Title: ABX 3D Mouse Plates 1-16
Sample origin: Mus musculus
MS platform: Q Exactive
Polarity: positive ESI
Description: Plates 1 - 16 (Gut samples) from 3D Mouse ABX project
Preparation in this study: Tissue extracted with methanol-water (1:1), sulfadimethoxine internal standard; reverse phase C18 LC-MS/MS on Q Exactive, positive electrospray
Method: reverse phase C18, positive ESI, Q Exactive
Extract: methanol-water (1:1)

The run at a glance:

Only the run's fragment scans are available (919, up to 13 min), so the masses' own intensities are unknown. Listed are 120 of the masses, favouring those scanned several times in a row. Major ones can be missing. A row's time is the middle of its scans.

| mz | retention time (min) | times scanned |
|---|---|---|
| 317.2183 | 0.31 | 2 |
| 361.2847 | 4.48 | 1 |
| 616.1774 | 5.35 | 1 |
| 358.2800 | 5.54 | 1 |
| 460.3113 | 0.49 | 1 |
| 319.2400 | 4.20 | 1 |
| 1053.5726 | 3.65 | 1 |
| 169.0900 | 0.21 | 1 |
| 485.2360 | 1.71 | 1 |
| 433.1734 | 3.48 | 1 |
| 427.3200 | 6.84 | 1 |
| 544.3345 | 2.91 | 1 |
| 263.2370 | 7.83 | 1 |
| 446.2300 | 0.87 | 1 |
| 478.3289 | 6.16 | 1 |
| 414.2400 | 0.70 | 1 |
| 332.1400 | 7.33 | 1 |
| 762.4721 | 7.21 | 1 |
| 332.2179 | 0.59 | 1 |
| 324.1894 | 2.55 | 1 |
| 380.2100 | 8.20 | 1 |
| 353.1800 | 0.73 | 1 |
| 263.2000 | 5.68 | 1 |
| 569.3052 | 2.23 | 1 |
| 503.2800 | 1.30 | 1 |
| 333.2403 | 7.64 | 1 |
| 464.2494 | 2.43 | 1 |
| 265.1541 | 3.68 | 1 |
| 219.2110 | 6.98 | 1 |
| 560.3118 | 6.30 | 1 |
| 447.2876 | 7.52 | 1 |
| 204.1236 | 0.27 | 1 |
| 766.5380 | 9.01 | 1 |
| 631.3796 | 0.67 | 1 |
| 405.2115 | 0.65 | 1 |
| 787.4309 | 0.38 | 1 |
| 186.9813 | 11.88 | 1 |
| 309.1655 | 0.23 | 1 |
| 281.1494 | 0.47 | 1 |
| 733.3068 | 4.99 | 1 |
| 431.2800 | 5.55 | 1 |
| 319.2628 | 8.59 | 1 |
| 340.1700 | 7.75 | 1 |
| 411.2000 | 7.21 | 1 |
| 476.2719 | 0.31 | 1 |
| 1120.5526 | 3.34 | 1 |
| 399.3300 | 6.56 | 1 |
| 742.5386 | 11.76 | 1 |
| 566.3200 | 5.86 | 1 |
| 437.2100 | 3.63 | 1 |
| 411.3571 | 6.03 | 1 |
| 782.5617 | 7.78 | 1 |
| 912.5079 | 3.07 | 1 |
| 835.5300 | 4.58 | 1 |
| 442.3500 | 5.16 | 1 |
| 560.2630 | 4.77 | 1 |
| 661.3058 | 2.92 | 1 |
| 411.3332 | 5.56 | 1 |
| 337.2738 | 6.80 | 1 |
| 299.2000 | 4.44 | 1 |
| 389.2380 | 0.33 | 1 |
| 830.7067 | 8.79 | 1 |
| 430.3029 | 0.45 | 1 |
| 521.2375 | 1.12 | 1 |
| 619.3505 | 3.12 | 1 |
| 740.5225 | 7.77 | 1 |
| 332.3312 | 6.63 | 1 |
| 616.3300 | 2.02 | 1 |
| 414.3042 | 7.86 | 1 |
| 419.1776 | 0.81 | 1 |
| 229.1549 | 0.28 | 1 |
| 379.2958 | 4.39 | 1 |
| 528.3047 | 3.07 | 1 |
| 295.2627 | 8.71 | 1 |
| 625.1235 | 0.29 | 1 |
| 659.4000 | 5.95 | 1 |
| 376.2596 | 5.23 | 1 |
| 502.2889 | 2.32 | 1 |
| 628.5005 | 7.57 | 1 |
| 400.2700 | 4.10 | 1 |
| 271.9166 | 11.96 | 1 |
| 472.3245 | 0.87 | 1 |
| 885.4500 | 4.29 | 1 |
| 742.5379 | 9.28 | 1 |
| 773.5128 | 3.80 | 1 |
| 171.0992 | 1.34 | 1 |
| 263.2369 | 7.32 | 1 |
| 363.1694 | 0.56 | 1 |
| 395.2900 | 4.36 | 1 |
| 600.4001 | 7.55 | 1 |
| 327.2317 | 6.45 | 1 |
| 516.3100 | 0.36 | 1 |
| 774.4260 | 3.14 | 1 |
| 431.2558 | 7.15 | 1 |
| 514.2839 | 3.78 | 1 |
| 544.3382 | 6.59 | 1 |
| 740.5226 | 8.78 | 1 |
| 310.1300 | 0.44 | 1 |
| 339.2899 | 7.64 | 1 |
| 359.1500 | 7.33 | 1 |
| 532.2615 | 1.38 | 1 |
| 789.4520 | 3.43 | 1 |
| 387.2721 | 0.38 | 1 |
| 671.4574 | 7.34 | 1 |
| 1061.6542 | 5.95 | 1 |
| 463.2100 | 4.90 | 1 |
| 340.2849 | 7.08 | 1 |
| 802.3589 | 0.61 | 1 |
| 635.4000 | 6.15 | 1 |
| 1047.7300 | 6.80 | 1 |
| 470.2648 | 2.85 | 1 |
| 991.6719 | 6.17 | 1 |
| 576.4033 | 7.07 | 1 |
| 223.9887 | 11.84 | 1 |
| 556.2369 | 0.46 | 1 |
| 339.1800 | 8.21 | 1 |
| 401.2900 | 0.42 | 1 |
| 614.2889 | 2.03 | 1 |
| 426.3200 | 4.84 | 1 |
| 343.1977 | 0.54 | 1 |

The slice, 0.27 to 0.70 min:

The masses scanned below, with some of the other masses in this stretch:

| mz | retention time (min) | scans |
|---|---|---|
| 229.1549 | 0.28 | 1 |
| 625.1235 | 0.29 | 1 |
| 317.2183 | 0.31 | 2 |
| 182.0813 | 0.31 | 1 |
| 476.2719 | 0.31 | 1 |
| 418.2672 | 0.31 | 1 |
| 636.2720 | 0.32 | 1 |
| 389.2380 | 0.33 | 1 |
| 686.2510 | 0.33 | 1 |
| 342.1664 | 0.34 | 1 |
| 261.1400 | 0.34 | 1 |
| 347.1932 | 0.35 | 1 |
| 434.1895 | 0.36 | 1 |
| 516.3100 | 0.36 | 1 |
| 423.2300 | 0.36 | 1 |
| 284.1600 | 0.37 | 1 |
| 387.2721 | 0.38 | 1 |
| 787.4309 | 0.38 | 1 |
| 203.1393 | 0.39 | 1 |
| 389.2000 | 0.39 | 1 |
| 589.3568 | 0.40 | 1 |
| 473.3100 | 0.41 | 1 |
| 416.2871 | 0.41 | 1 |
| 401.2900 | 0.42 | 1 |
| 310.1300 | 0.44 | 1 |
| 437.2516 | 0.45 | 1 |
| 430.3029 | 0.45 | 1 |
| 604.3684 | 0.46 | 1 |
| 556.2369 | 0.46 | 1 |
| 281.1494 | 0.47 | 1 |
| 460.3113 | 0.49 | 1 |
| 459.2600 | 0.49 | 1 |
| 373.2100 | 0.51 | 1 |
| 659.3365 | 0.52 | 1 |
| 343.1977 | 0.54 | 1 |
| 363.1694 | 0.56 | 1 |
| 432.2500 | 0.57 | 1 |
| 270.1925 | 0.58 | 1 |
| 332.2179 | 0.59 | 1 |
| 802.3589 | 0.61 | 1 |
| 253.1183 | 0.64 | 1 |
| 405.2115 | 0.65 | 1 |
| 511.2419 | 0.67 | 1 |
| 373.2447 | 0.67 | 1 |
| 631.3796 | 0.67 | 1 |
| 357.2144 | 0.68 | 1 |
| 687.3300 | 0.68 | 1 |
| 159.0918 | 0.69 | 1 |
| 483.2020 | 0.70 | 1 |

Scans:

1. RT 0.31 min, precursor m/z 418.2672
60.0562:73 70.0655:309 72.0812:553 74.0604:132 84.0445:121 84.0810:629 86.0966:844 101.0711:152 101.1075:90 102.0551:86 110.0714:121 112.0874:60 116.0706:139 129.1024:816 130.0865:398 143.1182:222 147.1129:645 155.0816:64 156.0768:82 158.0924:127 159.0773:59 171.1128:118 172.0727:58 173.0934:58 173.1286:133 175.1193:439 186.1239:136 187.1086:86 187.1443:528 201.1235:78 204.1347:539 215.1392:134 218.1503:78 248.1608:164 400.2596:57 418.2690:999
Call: Ion formula probably C18H36N5O6+. Confidence 0.59.
Assigned peaks:
  m/z 70.0655 C4H8N+
  m/z 72.0812 C4H10N+
  m/z 74.0604 C3H8NO+
  m/z 84.0445 C4H6NO+
  m/z 84.0810 C5H10N+
  m/z 86.0966 C5H12N+
  m/z 101.0711 C4H9N2O+
  m/z 101.1075 C5H13N2+
  m/z 102.0551 C4H8NO2+
  m/z 110.0714 C5H8N3+
  m/z 112.0874 C5H10N3+
  m/z 116.0706 C5H10NO2+
  m/z 130.0865 C6H12NO2+
  m/z 143.1182 C7H15N2O+
  m/z 147.1129 C6H15N2O2+
  m/z 155.0816 C7H11N2O2+
  m/z 156.0768 C6H10N3O2+
  m/z 158.0924 C6H12N3O2+
  m/z 159.0773 C6H11N2O3+
  m/z 171.1128 C8H15N2O2+
  m/z 172.0727 C6H10N3O3+
  m/z 173.1286 C8H17N2O2+
  m/z 175.1193 C6H15N4O2+
  m/z 186.1239 C8H16N3O2+
  m/z 187.1086 C8H15N2O3+
  m/z 187.1443 C9H19N2O2+
  m/z 201.1235 C9H17N2O3+
  m/z 204.1347 C8H18N3O3+
  m/z 215.1392 C10H19N2O3+
  m/z 218.1503 C9H20N3O3+
  m/z 248.1608 C10H22N3O4+
  m/z 418.2690 C18H36N5O6+ precursor

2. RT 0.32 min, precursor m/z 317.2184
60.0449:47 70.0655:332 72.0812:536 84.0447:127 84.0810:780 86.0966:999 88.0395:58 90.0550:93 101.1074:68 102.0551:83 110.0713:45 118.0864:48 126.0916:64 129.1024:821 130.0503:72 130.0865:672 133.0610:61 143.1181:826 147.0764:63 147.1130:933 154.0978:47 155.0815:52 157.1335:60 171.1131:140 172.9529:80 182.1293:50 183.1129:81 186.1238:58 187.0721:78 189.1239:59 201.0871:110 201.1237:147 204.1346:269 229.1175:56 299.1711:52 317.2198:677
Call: Likely formula C14H28N4O4 ([M+H]+, ion C14H29N4O4+). Confidence 0.98.
Assigned peaks:
  m/z 60.0449 C2H6NO+
  m/z 70.0655 C4H8N+
  m/z 72.0812 C4H10N+
  m/z 84.0447 C4H6NO+
  m/z 84.0810 C5H10N+
  m/z 86.0966 C5H12N+
  m/z 88.0395 C3H6NO2+
  m/z 90.0550 C3H8NO2+
  m/z 101.1074 C5H13N2+
  m/z 102.0551 C4H8NO2+
  m/z 110.0713 C5H8N3+
  m/z 118.0864 C5H12NO2+
  m/z 126.0916 C7H12NO+
  m/z 130.0503 C5H8NO3+
  m/z 130.0865 C6H12NO2+
  m/z 133.0610 C4H9N2O3+
  m/z 143.1181 C7H15N2O+
  m/z 147.0764 C5H11N2O3+
  m/z 147.1130 C6H15N2O2+
  m/z 154.0978 C7H12N3O+
  m/z 155.0815 C7H11N2O2+
  m/z 157.1335 C8H17N2O+
  m/z 171.1131 C8H15N2O2+
  m/z 182.1293 C9H16N3O+
  m/z 183.1129 C9H15N2O2+
  m/z 186.1238 C8H16N3O2+
  m/z 187.0721 C7H11N2O4+
  m/z 189.1239 C8H17N2O3+
  m/z 201.0871 C8H13N2O4+
  m/z 201.1237 C9H17N2O3+
  m/z 204.1346 C8H18N3O3+
  m/z 317.2198 C14H29N4O4+ precursor
Structure candidates for C14H28N4O4 [M+H]+, most likely first:
  leucylglycyllysine, CC(C)CC(N)C(=O)NCC(=O)NC(CCCCN)C(=O)O, p=9%
  isoleucylglycyllysine, CCC(C)C(N)C(=O)NCC(=O)NC(CCCCN)C(=O)O, p=7%
  glycylisoleucyllysine, CCC(C)C(NC(=O)CN)C(=O)NC(CCCCN)C(=O)O, p=4%
  none of these, p=80%

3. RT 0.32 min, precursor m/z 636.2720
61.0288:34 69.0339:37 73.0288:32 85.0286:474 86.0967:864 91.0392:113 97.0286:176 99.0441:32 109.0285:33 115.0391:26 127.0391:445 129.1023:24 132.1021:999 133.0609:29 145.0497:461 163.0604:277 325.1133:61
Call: Tentative formulas, best first: C24H46NO18+ 0.76. Assuming C24H46NO18+: fragments: 325.1133 C12H21O10+, 163.0604 C6H11O5+, 145.0497 C6H9O4+, 127.0391 C6H7O3+, 97.0286 C5H5O2+, 91.0392 C3H7O3+, 85.0286 C4H5O2+.

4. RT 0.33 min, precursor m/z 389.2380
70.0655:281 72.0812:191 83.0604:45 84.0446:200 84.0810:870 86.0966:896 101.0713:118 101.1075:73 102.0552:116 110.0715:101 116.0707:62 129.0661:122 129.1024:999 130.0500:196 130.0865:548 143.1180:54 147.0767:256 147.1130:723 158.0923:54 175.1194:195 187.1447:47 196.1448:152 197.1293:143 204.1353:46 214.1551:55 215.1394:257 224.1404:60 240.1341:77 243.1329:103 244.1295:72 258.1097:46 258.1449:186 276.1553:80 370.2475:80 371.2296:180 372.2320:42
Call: Tentatively glutamylleucyllysine, CC(C)CC(NC(=O)C(N)CCC(=O)O)C(=O)NC(CCCCN)C(=O)O or a related isomer (C17H32N4O6, [M+H]+). Confidence 0.52.
Assigned peaks:
  m/z 70.0655 C4H8N+
  m/z 72.0812 C4H10N+
  m/z 83.0604 C4H7N2+
  m/z 84.0446 C4H6NO+
  m/z 84.0810 C5H10N+
  m/z 86.0966 C5H12N+
  m/z 101.0713 C4H9N2O+
  m/z 101.1075 C5H13N2+
  m/z 102.0552 C4H8NO2+
  m/z 110.0715 C5H8N3+
  m/z 116.0707 C5H10NO2+
  m/z 129.0661 C5H9N2O2+
  m/z 130.0500 C5H8NO3+
  m/z 130.0865 C6H12NO2+
  m/z 143.1180 C7H15N2O+
  m/z 147.0767 C5H11N2O3+
  m/z 147.1130 C6H15N2O2+
  m/z 158.0923 C6H12N3O2+
  m/z 175.1194 C6H15N4O2+
  m/z 187.1447 C9H19N2O2+
  m/z 196.1448 C10H18N3O+
  m/z 197.1293 C10H17N2O2+
  m/z 204.1353 C8H18N3O3+
  m/z 214.1551 C10H20N3O2+
  m/z 215.1394 C10H19N2O3+
  m/z 224.1404 C11H18N3O2+
  m/z 240.1341 C11H18N3O3+
  m/z 244.1295 C10H18N3O4+
  m/z 258.1097 C10H16N3O5+
  m/z 258.1449 C11H20N3O4+
  m/z 276.1553 C11H22N3O5+
  m/z 371.2296 C17H31N4O5+ loss of H2O
Structure candidates for C17H32N4O6 [M+H]+, most likely first:
  glutamylleucyllysine, CC(C)CC(NC(=O)C(N)CCC(=O)O)C(=O)NC(CCCCN)C(=O)O, p=21%
  leucylglutamyllysine, CC(C)CC(N)C(=O)NC(CCC(=O)O)C(=O)NC(CCCCN)C(=O)O, p=9%
  glutamylisoleucyllysine, CCC(C)C(NC(=O)C(N)CCC(=O)O)C(=O)NC(CCCCN)C(=O)O, p=6%
  IEK, CCC(C)C(N)C(=O)NC(CCC(=O)O)C(=O)NC(CCCCN)C(=O)O, p=4%
  none of these, p=60%

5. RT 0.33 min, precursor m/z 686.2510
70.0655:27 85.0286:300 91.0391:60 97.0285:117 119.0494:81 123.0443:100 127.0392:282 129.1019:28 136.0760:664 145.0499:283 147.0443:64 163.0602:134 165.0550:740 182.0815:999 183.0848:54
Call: Fragments with one fitting formula: 145.0499 C6H9O4+, 136.0760 C8H10NO+, 127.0392 C6H7O3+, 123.0443 C7H7O2+, 97.0285 C5H5O2+, 91.0391 C3H7O3+, 85.0286 C4H5O2+.

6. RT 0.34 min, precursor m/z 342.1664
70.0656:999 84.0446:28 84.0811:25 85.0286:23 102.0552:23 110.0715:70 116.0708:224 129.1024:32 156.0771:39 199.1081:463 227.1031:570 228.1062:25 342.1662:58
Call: [M+H]+ of C15H23N3O6; probably Pro-Glu-Pro, O=C(O)CCC(NC(=O)C1CCCN1)C(=O)N1CCCC1C(=O)O or a near isomer. Confidence 0.73. Likely class: Polypeptides.
Assigned peaks:
  m/z 70.0656 C4H8N+
  m/z 110.0715 C5H8N3+
  m/z 116.0708 C5H10NO2+
  m/z 199.1081 C9H15N2O3+
  m/z 227.1031 C10H15N2O4+
  m/z 342.1662 C15H24N3O6+ precursor

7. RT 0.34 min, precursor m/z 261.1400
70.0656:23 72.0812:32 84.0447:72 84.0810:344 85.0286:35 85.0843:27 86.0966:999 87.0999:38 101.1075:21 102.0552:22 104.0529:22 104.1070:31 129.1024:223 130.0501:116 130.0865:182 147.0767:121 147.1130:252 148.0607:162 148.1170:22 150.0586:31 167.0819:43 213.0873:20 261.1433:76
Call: Fragments with one fitting formula: 147.1130 C6H15N2O2+, 130.0865 C6H12NO2+, 86.0966 C5H12N+, 84.0810 C5H10N+, 84.0447 C4H6NO+.

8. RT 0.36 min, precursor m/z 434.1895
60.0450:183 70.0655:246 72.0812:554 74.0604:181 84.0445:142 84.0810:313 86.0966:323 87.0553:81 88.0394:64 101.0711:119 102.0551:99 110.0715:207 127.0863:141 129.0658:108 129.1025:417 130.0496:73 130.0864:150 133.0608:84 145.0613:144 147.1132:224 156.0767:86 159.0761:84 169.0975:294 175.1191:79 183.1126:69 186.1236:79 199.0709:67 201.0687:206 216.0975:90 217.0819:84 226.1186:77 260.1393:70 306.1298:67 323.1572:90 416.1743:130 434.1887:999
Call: Fragments with one fitting formula: 169.0975 C8H13N2O2+, 159.0761 C6H11N2O3+, 156.0767 C6H10N3O2+, 147.1132 C6H15N2O2+, 145.0613 C5H9N2O3+, 130.0864 C6H12NO2+, 130.0496 C5H8NO3+, 129.0658 C5H9N2O2+, 110.0715 C5H8N3+, 102.0551 C4H8NO2+, 101.0711 C4H9N2O+, 88.0394 C3H6NO2+, 87.0553 C3H7N2O+, 86.0966 C5H12N+, 84.0810 C5H10N+, 84.0445 C4H6NO+, 74.0604 C3H8NO+, 72.0812 C4H10N+, 70.0655 C4H8N+, 60.0450 C2H6NO+. Tentative formulas, best first: C25H28N3O2S+ 0.28.

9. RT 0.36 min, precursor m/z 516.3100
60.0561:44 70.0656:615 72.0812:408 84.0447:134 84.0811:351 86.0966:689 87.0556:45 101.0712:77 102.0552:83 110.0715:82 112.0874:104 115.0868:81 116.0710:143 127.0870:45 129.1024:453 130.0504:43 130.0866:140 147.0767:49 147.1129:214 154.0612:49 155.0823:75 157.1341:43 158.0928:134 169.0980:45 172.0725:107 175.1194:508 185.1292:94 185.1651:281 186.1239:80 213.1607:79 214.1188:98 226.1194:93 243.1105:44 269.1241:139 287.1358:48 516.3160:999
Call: Fragments with one fitting formula: 158.0928 C6H12N3O2+, 157.1341 C8H17N2O+, 155.0823 C7H11N2O2+, 154.0612 C6H8N3O2+, 147.1129 C6H15N2O2+, 147.0767 C5H11N2O3+, 130.0866 C6H12NO2+, 130.0504 C5H8NO3+, 127.0870 C6H11N2O+, 116.0710 C5H10NO2+, 115.0868 C5H11N2O+, 112.0874 C5H10N3+, 110.0715 C5H8N3+, 102.0552 C4H8NO2+, 101.0712 C4H9N2O+, 87.0556 C3H7N2O+, 86.0966 C5H12N+, 84.0811 C5H10N+, 84.0447 C4H6NO+, 72.0812 C4H10N+, 70.0656 C4H8N+.

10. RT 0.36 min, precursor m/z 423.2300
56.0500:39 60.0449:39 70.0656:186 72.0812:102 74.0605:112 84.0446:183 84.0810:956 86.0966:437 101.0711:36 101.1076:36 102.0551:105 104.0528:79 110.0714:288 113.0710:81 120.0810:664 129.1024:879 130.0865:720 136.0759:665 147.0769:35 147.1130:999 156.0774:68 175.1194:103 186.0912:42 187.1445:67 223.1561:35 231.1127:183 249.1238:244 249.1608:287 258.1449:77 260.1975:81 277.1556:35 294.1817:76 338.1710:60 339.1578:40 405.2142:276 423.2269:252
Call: Fragments with one fitting formula: 147.1130 C6H15N2O2+, 136.0759 C8H10NO+, 130.0865 C6H12NO2+, 120.0810 C8H10N+, 113.0710 C5H9N2O+, 110.0714 C5H8N3+, 102.0551 C4H8NO2+, 86.0966 C5H12N+, 84.0810 C5H10N+, 84.0446 C4H6NO+, 74.0605 C3H8NO+, 72.0812 C4H10N+, 70.0656 C4H8N+.

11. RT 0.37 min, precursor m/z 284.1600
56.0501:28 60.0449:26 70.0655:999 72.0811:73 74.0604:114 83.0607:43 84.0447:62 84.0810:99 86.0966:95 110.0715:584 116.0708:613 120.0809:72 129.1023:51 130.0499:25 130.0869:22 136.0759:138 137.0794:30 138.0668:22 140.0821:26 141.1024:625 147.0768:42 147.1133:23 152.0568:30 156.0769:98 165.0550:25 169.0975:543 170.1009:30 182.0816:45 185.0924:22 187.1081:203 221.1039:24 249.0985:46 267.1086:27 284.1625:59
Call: Tentatively Pro-Ala-Pro, CC(NC(=O)C1CCCN1)C(=O)N1CCCC1C(=O)O or a related isomer (C13H21N3O4, [M+H]+). Confidence 0.66.
Assigned peaks:
  m/z 70.0655 C4H8N+
  m/z 72.0811 C4H10N+
  m/z 74.0604 C3H8NO+
  m/z 83.0607 C4H7N2+
  m/z 84.0447 C4H6NO+
  m/z 84.0810 C5H10N+
  m/z 86.0966 C5H12N+
  m/z 110.0715 C5H8N3+
  m/z 116.0708 C5H10NO2+
  m/z 120.0809 C8H10N+
  m/z 136.0759 C8H10NO+
  m/z 141.1024 C7H13N2O+
  m/z 147.0768 C5H11N2O3+
  m/z 156.0769 C6H10N3O2+
  m/z 169.0975 C8H13N2O2+
  m/z 182.0816 C9H12NO3+
  m/z 187.1081 C8H15N2O3+ loss of C5H7NO
  m/z 284.1625 C13H22N3O4+ precursor

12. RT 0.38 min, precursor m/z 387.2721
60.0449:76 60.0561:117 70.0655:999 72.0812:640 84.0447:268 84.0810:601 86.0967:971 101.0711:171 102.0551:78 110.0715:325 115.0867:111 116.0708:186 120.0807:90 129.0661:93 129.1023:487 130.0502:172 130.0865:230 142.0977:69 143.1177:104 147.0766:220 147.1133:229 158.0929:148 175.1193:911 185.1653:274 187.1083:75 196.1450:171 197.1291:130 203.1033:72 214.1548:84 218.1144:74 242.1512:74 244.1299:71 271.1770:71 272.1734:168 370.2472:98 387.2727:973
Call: Tentatively isoleucylvalylarginine, CCC(C)C(N)C(=O)NC(C(=O)NC(CCCN=C(N)N)C(=O)O)C(C)C or a related isomer (C17H34N6O4, [M+H]+). Confidence 0.52.
Assigned peaks:
  m/z 60.0449 C2H6NO+
  m/z 70.0655 C4H8N+
  m/z 72.0812 C4H10N+
  m/z 84.0447 C4H6NO+
  m/z 84.0810 C5H10N+
  m/z 86.0967 C5H12N+
  m/z 101.0711 C4H9N2O+
  m/z 102.0551 C4H8NO2+
  m/z 110.0715 C5H8N3+
  m/z 115.0867 C5H11N2O+
  m/z 116.0708 C5H10NO2+
  m/z 120.0807 C8H10N+
  m/z 129.0661 C5H9N2O2+
  m/z 130.0502 C5H8NO3+
  m/z 130.0865 C6H12NO2+
  m/z 142.0977 C6H12N3O+
  m/z 143.1177 C7H15N2O+
  m/z 147.0766 C5H11N2O3+
  m/z 147.1133 C6H15N2O2+
  m/z 158.0929 C6H12N3O2+
  m/z 175.1193 C6H15N4O2+
  m/z 185.1653 C10H21N2O+
  m/z 187.1083 C8H15N2O3+
  m/z 196.1450 C10H18N3O+
  m/z 197.1291 C10H17N2O2+
  m/z 203.1033 C8H15N2O4+
  m/z 214.1548 C10H20N3O2+
  m/z 218.1144 C8H16N3O4+
  m/z 244.1299 C10H18N3O4+
  m/z 271.1770 C12H23N4O3+
  m/z 387.2727 C17H35N6O4+ precursor
Structure candidates for C17H34N6O4 [M+H]+, most likely first:
  isoleucylvalylarginine, CCC(C)C(N)C(=O)NC(C(=O)NC(CCCN=C(N)N)C(=O)O)C(C)C, p=19%
  leucylvalylarginine, CC(C)CC(N)C(=O)NC(C(=O)NC(CCCNC(=N)N)C(=O)O)C(C)C, p=8%
  valylleucylarginine, CC(C)CC(NC(=O)C(N)C(C)C)C(=O)NC(CCCN=C(N)N)C(=O)O, p=5%
  VIR, CCC(C)C(NC(=O)C(N)C(C)C)C(=O)NC(CCCN=C(N)N)C(=O)O, p=5%
  none of these, p=63%

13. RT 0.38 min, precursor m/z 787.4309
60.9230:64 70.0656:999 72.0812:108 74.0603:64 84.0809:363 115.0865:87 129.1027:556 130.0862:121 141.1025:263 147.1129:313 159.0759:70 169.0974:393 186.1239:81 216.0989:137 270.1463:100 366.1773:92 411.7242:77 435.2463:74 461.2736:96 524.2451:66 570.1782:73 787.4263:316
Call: Likely formula C33H58N10O12 ([M+H]+, ion C33H59N10O12+). Confidence 0.80.
Assigned peaks:
  m/z 70.0656 C4H8N+
  m/z 72.0812 C4H10N+
  m/z 74.0603 C3H8NO+
  m/z 84.0809 C5H10N+
  m/z 115.0865 C5H11N2O+
  m/z 130.0862 C6H12NO2+
  m/z 141.1025 C7H13N2O+
  m/z 147.1129 C6H15N2O2+
  m/z 159.0759 C6H11N2O3+
  m/z 169.0974 C8H13N2O2+
  m/z 186.1239 C8H16N3O2+
  m/z 787.4263 C33H59N10O12+ precursor

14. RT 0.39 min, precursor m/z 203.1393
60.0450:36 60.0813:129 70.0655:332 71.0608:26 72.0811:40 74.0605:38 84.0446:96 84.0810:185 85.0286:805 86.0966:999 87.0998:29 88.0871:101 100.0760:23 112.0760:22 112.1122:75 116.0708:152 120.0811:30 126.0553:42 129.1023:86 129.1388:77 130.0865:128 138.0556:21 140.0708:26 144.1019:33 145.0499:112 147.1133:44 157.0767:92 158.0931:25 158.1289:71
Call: Likely formula C9H18N2O3 ([M+H]+, ion C9H19N2O3+). Confidence 0.78.
Assigned peaks:
  m/z 60.0813 C3H10N+
  m/z 70.0655 C4H8N+
  m/z 72.0811 C4H10N+
  m/z 84.0446 C4H6NO+
  m/z 84.0810 C5H10N+
  m/z 85.0286 C4H5O2+
  m/z 86.0966 C5H12N+
  m/z 112.1122 C7H14N+ loss of C2H5NO3
  m/z 116.0708 C5H10NO2+ loss of C4H9NO
  m/z 126.0553 C6H8NO2+
  m/z 129.1388 C7H17N2+ loss of C2H2O3
  m/z 130.0865 C6H12NO2+ loss of C3H7NO
  m/z 147.1133 C6H15N2O2+ loss of C3H4O

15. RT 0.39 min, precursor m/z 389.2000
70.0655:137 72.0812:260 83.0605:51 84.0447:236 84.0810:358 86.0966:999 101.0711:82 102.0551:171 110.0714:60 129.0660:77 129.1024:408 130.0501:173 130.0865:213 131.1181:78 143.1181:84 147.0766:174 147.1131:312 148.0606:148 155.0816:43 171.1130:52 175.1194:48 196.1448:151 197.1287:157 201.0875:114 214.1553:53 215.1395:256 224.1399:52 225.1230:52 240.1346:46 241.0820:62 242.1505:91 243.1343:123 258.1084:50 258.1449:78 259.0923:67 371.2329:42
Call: Fragments with one fitting formula: 171.1130 C8H15N2O2+, 147.1131 C6H15N2O2+, 147.0766 C5H11N2O3+, 143.1181 C7H15N2O+, 131.1181 C6H15N2O+, 130.0865 C6H12NO2+, 130.0501 C5H8NO3+, 129.0660 C5H9N2O2+, 110.0714 C5H8N3+, 102.0551 C4H8NO2+, 101.0711 C4H9N2O+, 86.0966 C5H12N+, 84.0810 C5H10N+, 84.0447 C4H6NO+, 83.0605 C4H7N2+, 72.0812 C4H10N+, 70.0655 C4H8N+.

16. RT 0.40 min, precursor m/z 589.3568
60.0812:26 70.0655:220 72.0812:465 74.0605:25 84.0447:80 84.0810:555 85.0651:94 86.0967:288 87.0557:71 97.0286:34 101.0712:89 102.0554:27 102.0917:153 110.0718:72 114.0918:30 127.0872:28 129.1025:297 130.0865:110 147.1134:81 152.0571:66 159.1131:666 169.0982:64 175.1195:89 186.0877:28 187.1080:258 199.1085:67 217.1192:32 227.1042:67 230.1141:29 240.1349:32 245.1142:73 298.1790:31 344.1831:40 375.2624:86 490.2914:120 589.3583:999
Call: Ion formula probably C26H49N6O9+. This ion alone may not settle the call. Confidence 0.77.
Assigned peaks:
  m/z 70.0655 C4H8N+
  m/z 72.0812 C4H10N+
  m/z 84.0447 C4H6NO+
  m/z 84.0810 C5H10N+
  m/z 85.0651 C5H9O+
  m/z 86.0967 C5H12N+
  m/z 87.0557 C3H7N2O+
  m/z 97.0286 C5H5O2+
  m/z 101.0712 C4H9N2O+
  m/z 102.0554 C4H8NO2+
  m/z 102.0917 C5H12NO+
  m/z 110.0718 C5H8N3+
  m/z 114.0918 C6H12NO+
  m/z 127.0872 C6H11N2O+
  m/z 130.0865 C6H12NO2+
  m/z 147.1134 C6H15N2O2+
  m/z 152.0571 C5H6N5O+
  m/z 159.1131 C7H15N2O2+
  m/z 169.0982 C8H13N2O2+
  m/z 175.1195 C6H15N4O2+
  m/z 186.0877 C7H12N3O3+
  m/z 187.1080 C8H15N2O3+
  m/z 199.1085 C9H15N2O3+
  m/z 227.1042 C11H11N6+
  m/z 230.1141 C9H16N3O4+
  m/z 240.1349 C11H18N3O3+
  m/z 344.1831 C15H26N3O6+
  m/z 490.2914 C24H38N6O5+•
  m/z 589.3583 C26H49N6O9+ precursor

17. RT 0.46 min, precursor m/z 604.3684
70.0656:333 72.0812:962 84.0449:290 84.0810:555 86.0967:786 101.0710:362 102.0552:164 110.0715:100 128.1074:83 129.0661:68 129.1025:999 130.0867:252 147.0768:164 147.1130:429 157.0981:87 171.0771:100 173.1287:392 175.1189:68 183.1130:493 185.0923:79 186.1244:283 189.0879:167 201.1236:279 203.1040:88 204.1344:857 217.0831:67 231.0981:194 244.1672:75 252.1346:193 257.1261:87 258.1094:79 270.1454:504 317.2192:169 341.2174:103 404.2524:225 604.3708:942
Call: Fragments with one fitting formula: 173.1287 C8H17N2O2+, 171.0771 C7H11N2O3+, 147.1130 C6H15N2O2+, 147.0768 C5H11N2O3+, 130.0867 C6H12NO2+, 129.0661 C5H9N2O2+, 128.1074 C7H14NO+, 110.0715 C5H8N3+, 102.0552 C4H8NO2+, 101.0710 C4H9N2O+, 86.0967 C5H12N+, 84.0810 C5H10N+, 84.0449 C4H6NO+, 72.0812 C4H10N+, 70.0656 C4H8N+.

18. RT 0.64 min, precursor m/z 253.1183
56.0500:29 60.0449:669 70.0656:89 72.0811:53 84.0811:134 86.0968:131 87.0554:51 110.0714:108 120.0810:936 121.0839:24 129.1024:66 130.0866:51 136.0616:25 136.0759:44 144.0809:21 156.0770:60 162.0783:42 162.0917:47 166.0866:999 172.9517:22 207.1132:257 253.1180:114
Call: [M+H]+ of Ser-phe (C12H16N2O4); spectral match. c1cccc(CC(NC(=O)C(N)CO)C(=O)O)c1 A positional isomer or stereoisomer could give the same spectrum.
Assigned peaks:
  m/z 56.0500 C3H6N+
  m/z 60.0449 C2H6NO+
  m/z 70.0656 C4H8N+
  m/z 72.0811 C4H10N+
  m/z 84.0811 C5H10N+
  m/z 86.0968 C5H12N+
  m/z 87.0554 C3H7N2O+
  m/z 120.0810 C8H10N+ phenylalanine immonium
  m/z 130.0866 C6H12NO2+
  m/z 136.0759 C8H10NO+
  m/z 144.0809 C10H10N+
  m/z 162.0917 C10H12NO+ loss of C2H5NO3
  m/z 166.0866 C9H12NO2+ (*NC(Cc1ccccc1)C(=O)O)
  m/z 207.1132 C11H15N2O2+ loss of CH2O2
  m/z 253.1180 C12H17N2O4+ precursor

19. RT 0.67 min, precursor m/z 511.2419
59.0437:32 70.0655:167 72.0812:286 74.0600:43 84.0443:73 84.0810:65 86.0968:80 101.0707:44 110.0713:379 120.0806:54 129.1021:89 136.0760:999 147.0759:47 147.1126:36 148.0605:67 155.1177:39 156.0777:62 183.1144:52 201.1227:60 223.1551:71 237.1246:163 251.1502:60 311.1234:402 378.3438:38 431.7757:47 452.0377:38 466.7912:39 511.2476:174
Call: Fragments with one fitting formula: 136.0760 C8H10NO+, 120.0806 C8H10N+, 110.0713 C5H8N3+, 86.0968 C5H12N+, 84.0810 C5H10N+, 84.0443 C4H6NO+, 72.0812 C4H10N+, 70.0655 C4H8N+.

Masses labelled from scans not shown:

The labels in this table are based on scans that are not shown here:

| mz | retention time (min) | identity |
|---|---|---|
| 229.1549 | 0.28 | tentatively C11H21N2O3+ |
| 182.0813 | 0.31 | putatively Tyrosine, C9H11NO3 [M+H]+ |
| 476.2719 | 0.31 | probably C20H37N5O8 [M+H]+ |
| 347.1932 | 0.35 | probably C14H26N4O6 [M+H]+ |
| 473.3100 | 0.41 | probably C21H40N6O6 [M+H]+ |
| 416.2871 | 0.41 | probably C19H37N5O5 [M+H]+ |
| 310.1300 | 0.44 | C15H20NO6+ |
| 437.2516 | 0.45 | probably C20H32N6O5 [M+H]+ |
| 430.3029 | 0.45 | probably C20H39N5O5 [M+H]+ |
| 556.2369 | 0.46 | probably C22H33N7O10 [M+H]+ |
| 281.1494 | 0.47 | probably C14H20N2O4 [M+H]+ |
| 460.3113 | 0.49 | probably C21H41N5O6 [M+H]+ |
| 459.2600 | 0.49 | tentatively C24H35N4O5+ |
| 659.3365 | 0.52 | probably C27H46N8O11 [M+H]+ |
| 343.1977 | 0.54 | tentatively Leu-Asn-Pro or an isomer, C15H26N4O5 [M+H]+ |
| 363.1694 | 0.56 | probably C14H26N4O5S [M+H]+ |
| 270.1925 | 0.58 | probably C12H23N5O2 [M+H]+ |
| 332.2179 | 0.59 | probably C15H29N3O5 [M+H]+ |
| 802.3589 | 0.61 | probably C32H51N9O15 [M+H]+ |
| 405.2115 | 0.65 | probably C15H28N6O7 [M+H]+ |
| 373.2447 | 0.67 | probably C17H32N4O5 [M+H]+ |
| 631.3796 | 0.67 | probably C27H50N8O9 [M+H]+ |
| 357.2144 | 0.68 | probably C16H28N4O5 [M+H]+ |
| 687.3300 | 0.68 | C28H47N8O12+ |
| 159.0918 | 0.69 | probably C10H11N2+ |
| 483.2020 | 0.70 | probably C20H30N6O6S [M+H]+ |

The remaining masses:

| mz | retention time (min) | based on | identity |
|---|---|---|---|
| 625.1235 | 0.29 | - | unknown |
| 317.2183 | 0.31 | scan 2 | probably C14H28N4O4 [M+H]+ |
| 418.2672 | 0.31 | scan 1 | tentatively C18H36N5O6+ |
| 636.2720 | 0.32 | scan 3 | unknown |
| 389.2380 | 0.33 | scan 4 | tentatively glutamylleucyllysine or an isomer, C17H32N4O6 [M+H]+ |
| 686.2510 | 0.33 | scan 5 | unknown |
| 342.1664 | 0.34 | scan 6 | likely Pro-Glu-Pro or an isomer, C15H23N3O6 [M+H]+ |
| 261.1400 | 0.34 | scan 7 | unknown |
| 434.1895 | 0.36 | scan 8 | unknown |
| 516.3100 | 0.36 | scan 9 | unknown |
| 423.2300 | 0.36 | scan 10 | unknown |
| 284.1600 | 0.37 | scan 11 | tentatively Pro-Ala-Pro or an isomer, C13H21N3O4 [M+H]+ |
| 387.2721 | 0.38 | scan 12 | tentatively isoleucylvalylarginine or an isomer, C17H34N6O4 [M+H]+ |
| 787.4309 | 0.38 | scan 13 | probably C33H58N10O12 [M+H]+ |
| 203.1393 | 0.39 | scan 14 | probably C9H18N2O3 [M+H]+ |
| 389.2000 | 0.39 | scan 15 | unknown |
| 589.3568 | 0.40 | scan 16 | tentatively C26H49N6O9+ |
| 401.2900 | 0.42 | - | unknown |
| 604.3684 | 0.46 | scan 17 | unknown |
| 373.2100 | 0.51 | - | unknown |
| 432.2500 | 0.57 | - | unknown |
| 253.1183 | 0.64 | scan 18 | putatively Ser-phe, C12H16N2O4 [M+H]+ |
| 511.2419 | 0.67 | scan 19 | unknown |